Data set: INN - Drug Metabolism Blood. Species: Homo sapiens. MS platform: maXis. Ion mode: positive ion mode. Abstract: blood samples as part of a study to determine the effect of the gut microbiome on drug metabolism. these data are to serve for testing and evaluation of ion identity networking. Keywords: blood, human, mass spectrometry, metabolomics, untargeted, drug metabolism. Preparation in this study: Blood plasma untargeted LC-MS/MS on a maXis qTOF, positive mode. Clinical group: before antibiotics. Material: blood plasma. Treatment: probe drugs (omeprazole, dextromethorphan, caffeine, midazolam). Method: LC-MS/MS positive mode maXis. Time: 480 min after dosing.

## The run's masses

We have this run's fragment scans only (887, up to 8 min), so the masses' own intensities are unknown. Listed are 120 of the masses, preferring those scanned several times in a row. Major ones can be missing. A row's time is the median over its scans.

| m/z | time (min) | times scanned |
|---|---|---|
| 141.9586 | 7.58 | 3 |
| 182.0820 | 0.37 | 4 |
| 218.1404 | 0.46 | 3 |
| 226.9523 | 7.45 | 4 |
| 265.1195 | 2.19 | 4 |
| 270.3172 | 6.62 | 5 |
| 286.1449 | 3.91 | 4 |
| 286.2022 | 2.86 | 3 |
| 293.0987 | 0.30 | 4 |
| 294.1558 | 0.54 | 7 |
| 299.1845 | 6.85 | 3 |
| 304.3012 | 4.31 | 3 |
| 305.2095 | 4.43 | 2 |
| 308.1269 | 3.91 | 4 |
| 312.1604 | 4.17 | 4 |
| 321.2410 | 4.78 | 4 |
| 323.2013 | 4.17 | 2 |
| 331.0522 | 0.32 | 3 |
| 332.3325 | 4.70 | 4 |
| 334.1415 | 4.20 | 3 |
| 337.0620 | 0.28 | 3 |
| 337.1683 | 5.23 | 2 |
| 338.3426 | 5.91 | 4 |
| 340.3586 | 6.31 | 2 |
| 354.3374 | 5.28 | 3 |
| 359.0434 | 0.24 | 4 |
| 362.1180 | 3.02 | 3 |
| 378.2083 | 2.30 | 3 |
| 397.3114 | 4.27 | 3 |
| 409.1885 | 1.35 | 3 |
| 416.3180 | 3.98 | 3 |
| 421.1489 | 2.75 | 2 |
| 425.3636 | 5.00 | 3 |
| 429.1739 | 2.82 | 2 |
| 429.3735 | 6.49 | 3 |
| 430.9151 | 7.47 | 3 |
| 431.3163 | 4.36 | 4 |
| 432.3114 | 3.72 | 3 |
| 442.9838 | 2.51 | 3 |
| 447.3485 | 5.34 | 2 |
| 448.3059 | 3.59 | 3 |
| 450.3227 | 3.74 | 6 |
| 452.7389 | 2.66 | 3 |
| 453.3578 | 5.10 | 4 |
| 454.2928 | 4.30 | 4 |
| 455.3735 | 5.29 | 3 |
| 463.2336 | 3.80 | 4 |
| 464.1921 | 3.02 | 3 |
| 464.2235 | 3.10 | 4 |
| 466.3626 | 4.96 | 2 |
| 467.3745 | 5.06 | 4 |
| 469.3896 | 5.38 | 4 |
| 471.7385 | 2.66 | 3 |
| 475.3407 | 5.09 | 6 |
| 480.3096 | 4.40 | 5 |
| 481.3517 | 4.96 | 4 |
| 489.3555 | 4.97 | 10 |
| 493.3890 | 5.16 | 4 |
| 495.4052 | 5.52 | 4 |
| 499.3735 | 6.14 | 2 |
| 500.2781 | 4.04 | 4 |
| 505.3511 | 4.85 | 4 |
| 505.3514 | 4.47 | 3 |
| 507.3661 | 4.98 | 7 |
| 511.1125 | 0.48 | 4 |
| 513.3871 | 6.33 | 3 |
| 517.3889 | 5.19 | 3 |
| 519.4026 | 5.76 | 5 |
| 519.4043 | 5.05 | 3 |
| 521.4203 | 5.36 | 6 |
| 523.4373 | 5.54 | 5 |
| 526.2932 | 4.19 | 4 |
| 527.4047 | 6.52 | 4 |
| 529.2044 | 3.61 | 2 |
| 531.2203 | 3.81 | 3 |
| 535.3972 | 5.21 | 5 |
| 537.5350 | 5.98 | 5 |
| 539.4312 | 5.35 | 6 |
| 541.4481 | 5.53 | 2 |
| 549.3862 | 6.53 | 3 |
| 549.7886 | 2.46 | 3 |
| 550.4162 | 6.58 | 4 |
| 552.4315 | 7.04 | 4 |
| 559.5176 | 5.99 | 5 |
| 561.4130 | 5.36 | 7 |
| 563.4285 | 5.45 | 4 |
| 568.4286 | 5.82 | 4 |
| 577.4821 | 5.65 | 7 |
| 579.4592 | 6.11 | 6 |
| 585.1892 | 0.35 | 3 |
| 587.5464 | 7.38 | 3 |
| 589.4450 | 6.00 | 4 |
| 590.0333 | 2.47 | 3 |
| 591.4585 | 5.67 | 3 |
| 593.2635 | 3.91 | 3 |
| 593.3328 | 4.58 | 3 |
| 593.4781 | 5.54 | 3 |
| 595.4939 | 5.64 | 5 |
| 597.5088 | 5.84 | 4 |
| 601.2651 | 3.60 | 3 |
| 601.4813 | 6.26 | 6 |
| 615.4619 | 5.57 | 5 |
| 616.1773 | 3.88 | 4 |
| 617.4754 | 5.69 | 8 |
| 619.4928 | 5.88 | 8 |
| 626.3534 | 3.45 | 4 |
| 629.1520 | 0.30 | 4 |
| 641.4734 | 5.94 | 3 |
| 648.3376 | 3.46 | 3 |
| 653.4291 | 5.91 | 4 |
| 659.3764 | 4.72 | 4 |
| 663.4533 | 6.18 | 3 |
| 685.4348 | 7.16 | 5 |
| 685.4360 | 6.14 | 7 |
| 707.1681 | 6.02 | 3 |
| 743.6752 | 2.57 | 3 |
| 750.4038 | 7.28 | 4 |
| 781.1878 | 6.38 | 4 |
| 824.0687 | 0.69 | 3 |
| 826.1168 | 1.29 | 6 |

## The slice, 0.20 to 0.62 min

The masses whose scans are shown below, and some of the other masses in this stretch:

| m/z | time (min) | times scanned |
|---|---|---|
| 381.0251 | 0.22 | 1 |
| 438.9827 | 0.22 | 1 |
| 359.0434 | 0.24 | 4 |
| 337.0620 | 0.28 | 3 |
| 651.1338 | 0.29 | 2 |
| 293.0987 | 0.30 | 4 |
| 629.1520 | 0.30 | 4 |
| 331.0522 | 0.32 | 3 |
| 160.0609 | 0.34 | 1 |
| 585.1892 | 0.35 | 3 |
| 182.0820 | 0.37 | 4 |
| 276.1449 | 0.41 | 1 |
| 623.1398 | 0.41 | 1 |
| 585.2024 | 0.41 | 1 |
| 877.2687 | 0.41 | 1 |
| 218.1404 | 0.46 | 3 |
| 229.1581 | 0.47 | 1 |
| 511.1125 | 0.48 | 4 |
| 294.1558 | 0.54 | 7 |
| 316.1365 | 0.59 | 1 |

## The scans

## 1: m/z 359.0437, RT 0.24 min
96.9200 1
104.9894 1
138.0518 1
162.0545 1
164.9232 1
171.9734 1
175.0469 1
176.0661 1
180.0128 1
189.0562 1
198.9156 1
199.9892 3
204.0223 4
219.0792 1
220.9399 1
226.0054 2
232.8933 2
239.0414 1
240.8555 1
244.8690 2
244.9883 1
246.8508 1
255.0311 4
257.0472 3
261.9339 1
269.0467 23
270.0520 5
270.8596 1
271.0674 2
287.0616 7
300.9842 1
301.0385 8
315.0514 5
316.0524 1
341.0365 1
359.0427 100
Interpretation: Mass differences fit CO2 to 315.0514. Candidate ion formulas, none certain: C17H12ClN2O5+, score 0.10.

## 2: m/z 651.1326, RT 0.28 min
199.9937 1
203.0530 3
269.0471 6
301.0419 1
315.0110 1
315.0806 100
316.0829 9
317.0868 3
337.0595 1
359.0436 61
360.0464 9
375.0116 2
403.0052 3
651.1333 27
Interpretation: Candidate ion formulas, none certain: C30H28NaO15+, score 0.26.

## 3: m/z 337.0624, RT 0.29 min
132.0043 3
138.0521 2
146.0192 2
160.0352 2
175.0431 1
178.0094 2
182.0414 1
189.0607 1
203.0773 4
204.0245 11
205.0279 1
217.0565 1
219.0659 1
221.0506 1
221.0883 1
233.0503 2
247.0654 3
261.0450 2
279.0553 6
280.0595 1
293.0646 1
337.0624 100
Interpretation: Candidate ion formulas, none certain: C13H13N4O5S+, score 0.22.

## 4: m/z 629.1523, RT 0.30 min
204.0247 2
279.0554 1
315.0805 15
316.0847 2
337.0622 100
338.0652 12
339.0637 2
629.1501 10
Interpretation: Candidate ion formulas, none certain: C28H30NaO15+, score 0.11.

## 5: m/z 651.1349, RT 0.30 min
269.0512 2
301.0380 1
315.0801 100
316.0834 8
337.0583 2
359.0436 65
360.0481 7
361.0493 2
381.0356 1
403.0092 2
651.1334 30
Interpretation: Candidate ion formulas, none certain: C30H28NaO15+, score 0.26.

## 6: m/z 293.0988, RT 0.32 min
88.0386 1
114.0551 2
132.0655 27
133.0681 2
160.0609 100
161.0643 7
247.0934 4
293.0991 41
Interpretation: [M+H]+, C10H16N2O8, O=C(O)CN(CCN(CC(=O)O)CC(=O)O)CC(=O)O, EDTA [level 2]. Belongs to Organic acids and derivatives > Carboxylic acids and derivatives.
Fragment ions: 88.0386: C3H6NO2+; 114.0551: C5H8NO2+; 132.0655: C5H10NO3+; 160.0609: C6H10NO4+ (piece *CCN(CC(=O)O)CC(=O)O); 247.0934: C9H15N2O6+ loss of CH2O2; 293.0991: C10H17N2O8+ (precursor)

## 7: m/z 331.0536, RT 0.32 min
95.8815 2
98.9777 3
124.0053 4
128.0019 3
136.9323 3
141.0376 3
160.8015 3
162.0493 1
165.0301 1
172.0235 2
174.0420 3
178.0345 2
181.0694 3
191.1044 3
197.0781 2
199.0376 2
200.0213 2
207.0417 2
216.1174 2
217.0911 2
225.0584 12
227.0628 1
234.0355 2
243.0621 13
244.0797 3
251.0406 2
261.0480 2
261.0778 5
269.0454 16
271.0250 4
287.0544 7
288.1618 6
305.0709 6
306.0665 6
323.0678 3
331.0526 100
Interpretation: Elutes with scan 6, and together they fit one molecule, C10H16N2O8, as [M+H]+ there and [M+K]+ here. That would make the ion C10H16KN2O8+.

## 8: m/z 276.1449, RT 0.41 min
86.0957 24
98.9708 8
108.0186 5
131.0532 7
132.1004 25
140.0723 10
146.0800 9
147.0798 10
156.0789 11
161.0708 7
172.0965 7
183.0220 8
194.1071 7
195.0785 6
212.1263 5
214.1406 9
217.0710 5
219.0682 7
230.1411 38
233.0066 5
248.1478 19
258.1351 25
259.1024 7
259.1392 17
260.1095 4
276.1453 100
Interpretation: Likely formula C12H21NO6 ([M+H]+, ion C12H22NO6+). (p = 0.78). Likely class: Carboxylic acids and derivatives.
Fragment ions: 86.0957: C5H12N+; 132.1004: C6H14NO2+; 140.0723: C7H10NO2+; 146.0800: C6H12NO3+; 147.0798: C10H11O+; 172.0965: C8H14NO3+; 212.1263: C11H18NO3+ loss of CH2O2 + H2O; 217.0710: C9H13O6+ loss of C3H9N; 230.1411: C11H20NO4+ loss of CH2O2; 248.1478: C11H22NO5+ loss of CO; 258.1351: C12H20NO5+ loss of H2O; 276.1453: C12H22NO6+ (precursor)

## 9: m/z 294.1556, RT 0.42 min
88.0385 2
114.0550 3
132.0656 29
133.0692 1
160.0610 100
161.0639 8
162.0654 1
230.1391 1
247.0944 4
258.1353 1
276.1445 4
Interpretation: Likely formula C12H23NO7 ([M+H]+, ion C12H24NO7+). (p = 0.77). Likely class: Carboxylic acids and derivatives.
Fragment ions: 132.0656: C5H10NO3+; 160.0610: C6H10NO4+; 276.1445: C12H22NO6+ loss of H2O

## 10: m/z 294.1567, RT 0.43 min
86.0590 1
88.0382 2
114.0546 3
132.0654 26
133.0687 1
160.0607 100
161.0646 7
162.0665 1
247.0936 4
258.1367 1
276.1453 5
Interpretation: Likely formula C12H23NO7 ([M+H]+, ion C12H24NO7+). (p = 0.77). Likely class: Carboxylic acids and derivatives.
Fragment ions: 132.0654: C5H10NO3+; 160.0607: C6H10NO4+; 276.1453: C12H22NO6+ loss of H2O

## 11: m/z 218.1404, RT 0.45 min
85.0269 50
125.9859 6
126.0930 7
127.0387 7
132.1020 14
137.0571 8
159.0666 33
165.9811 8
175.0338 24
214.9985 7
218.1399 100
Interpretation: Best ion formula, uncertain: C10H20NO4+. (p = 0.82).
Fragment ions: 85.0269: C4H5O2+; 126.0930: C7H12NO+ loss of C3H8O3; 132.1020: C6H14NO2+ loss of C4H6O2; 159.0666: C7H11O4+ loss of C3H9N; 218.1399: C10H20NO4+ (precursor)

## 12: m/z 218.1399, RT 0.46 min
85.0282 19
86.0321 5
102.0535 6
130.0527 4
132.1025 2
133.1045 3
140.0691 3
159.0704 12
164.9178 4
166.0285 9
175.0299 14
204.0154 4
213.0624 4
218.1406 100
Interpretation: Ion formula C10H20NO4+; adduct and structure open.

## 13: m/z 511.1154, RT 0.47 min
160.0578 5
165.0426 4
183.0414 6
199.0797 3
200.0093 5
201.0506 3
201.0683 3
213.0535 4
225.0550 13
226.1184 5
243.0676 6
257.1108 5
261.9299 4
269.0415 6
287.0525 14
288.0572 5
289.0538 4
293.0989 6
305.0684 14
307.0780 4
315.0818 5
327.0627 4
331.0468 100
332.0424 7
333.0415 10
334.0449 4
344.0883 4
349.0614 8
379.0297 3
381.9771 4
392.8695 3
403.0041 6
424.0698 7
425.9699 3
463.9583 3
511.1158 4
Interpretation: Mass differences fit C6H12O6 to 331.0468. Candidate ion formulas, none certain: C20H23N4O10S+, score 0.15.

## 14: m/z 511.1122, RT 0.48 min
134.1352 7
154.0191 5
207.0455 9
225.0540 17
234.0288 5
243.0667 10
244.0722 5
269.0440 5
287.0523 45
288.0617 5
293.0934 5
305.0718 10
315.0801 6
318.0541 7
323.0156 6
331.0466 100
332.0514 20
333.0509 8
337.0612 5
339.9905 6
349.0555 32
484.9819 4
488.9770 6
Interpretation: Mass differences fit C6H10O5 to 349.0555, C6H12O6 to 331.0466.

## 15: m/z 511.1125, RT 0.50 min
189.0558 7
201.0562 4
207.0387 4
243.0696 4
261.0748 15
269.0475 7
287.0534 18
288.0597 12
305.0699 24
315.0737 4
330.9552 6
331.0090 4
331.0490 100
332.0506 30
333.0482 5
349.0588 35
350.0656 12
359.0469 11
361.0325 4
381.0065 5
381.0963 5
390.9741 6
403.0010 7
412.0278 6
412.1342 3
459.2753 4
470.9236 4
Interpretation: Mass differences fit C6H10O5 to 349.0588, C6H12O6 to 331.0490. Candidate ion formulas, none certain: C22H23O14+, score 0.52. The first would be C22H22O14 as [M+H]+. Assuming C22H23O14+: peaks explained: 381.0963 C21H17O7+, 381.0065 C15H9O12+, 359.0469 C10H15O14+, 333.0482 C12H13O11+, 287.0534 C15H11O6+, 261.0748 C14H13O5+, 243.0696 C7H15O9+, 189.0558 C11H9O3+.

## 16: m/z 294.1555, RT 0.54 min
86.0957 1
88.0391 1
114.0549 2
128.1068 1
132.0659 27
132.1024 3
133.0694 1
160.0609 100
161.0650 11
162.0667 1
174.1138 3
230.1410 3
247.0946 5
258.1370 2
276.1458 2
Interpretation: Likely formula C12H23NO7 ([M+H]+, ion C12H24NO7+). (p = 0.77). Likely class: Carboxylic acids and derivatives.
Fragment ions: 132.0659: C5H10NO3+; 160.0609: C6H10NO4+

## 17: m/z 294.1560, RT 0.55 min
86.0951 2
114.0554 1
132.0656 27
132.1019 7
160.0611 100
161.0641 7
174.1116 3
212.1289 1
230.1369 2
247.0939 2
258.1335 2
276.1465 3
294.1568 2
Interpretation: Likely formula C12H23NO7 ([M+H]+, ion C12H24NO7+). (p = 0.77). Likely class: Carboxylic acids and derivatives.
Fragment ions: 132.0656: C5H10NO3+; 132.1019: C6H14NO2+; 160.0611: C6H10NO4+; 294.1568: C12H24NO7+ (precursor)

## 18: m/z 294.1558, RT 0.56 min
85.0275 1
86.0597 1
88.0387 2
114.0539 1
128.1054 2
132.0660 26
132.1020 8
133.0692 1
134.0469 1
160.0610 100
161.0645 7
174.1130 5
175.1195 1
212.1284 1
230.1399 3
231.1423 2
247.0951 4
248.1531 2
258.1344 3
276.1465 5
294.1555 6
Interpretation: Likely formula C12H23NO7 ([M+H]+, ion C12H24NO7+). (p = 0.76). Likely class: Carboxylic acids and derivatives.
Fragment ions: 132.0660: C5H10NO3+; 132.1020: C6H14NO2+; 160.0610: C6H10NO4+; 174.1130: C8H16NO3+; 276.1465: C12H22NO6+ loss of H2O; 294.1555: C12H24NO7+ (precursor)

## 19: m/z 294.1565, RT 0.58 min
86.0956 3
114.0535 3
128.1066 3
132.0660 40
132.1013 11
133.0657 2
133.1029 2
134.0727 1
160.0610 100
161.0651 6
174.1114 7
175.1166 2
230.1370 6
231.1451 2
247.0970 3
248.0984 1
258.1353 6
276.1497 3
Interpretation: Likely formula C12H23NO7 ([M+H]+, ion C12H24NO7+). (p = 0.72). Likely class: Carboxylic acids and derivatives. A better scan would help confirm this.
Fragment ions: 132.0660: C5H10NO3+; 132.1013: C6H14NO2+; 160.0610: C6H10NO4+; 174.1114: C8H16NO3+; 230.1370: C11H20NO4+ loss of CH2O2 + H2O; 258.1353: C12H20NO5+ loss of 2 H2O

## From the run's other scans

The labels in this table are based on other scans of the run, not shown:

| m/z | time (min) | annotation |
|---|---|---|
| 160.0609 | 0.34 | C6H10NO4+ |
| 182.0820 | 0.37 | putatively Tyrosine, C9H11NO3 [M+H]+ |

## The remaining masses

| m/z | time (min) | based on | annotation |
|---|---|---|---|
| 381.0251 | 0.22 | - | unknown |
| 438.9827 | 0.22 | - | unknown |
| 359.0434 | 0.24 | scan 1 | unknown |
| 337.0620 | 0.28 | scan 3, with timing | probably [M+2Na-H]+ of the molecule that gives 293.0987 (putatively EDTA), usually a lab contaminant |
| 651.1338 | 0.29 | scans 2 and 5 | unknown |
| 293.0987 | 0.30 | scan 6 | putatively EDTA, C10H16N2O8 [M+H]+, usually a lab contaminant |
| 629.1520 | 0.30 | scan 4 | unknown |
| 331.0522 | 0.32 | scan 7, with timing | probably [M+K]+ of the molecule that gives 293.0987 (putatively EDTA), usually a lab contaminant |
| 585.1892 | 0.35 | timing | probably [2M+H]+ of the molecule that gives 293.0987 (putatively EDTA), usually a lab contaminant |
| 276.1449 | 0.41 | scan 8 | probably C12H21NO6 [M+H]+ |
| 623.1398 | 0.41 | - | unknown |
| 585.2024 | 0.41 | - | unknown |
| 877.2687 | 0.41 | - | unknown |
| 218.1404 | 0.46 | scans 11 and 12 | tentatively C10H20NO4+ |
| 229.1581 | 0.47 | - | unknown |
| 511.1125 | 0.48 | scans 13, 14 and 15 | unknown |
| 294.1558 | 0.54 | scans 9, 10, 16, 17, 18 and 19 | probably C12H23NO7 [M+H]+ |
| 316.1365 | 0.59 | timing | probably [M+Na]+ of the molecule that gives 294.1558 (C12H23NO7) |

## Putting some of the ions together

- At 0.30 min, 4 masses probably come from one molecule, putatively EDTA (C10H16N2O8), usually a lab contaminant: 293.0987 [M+H]+, 331.0522 [M+K]+, 337.0620 [M+2Na-H]+ and 585.1892 [2M+H]+.
- At 0.54 min, 2 masses probably come from one molecule, C12H23NO7: 294.1558 [M+H]+ and 316.1365 [M+Na]+.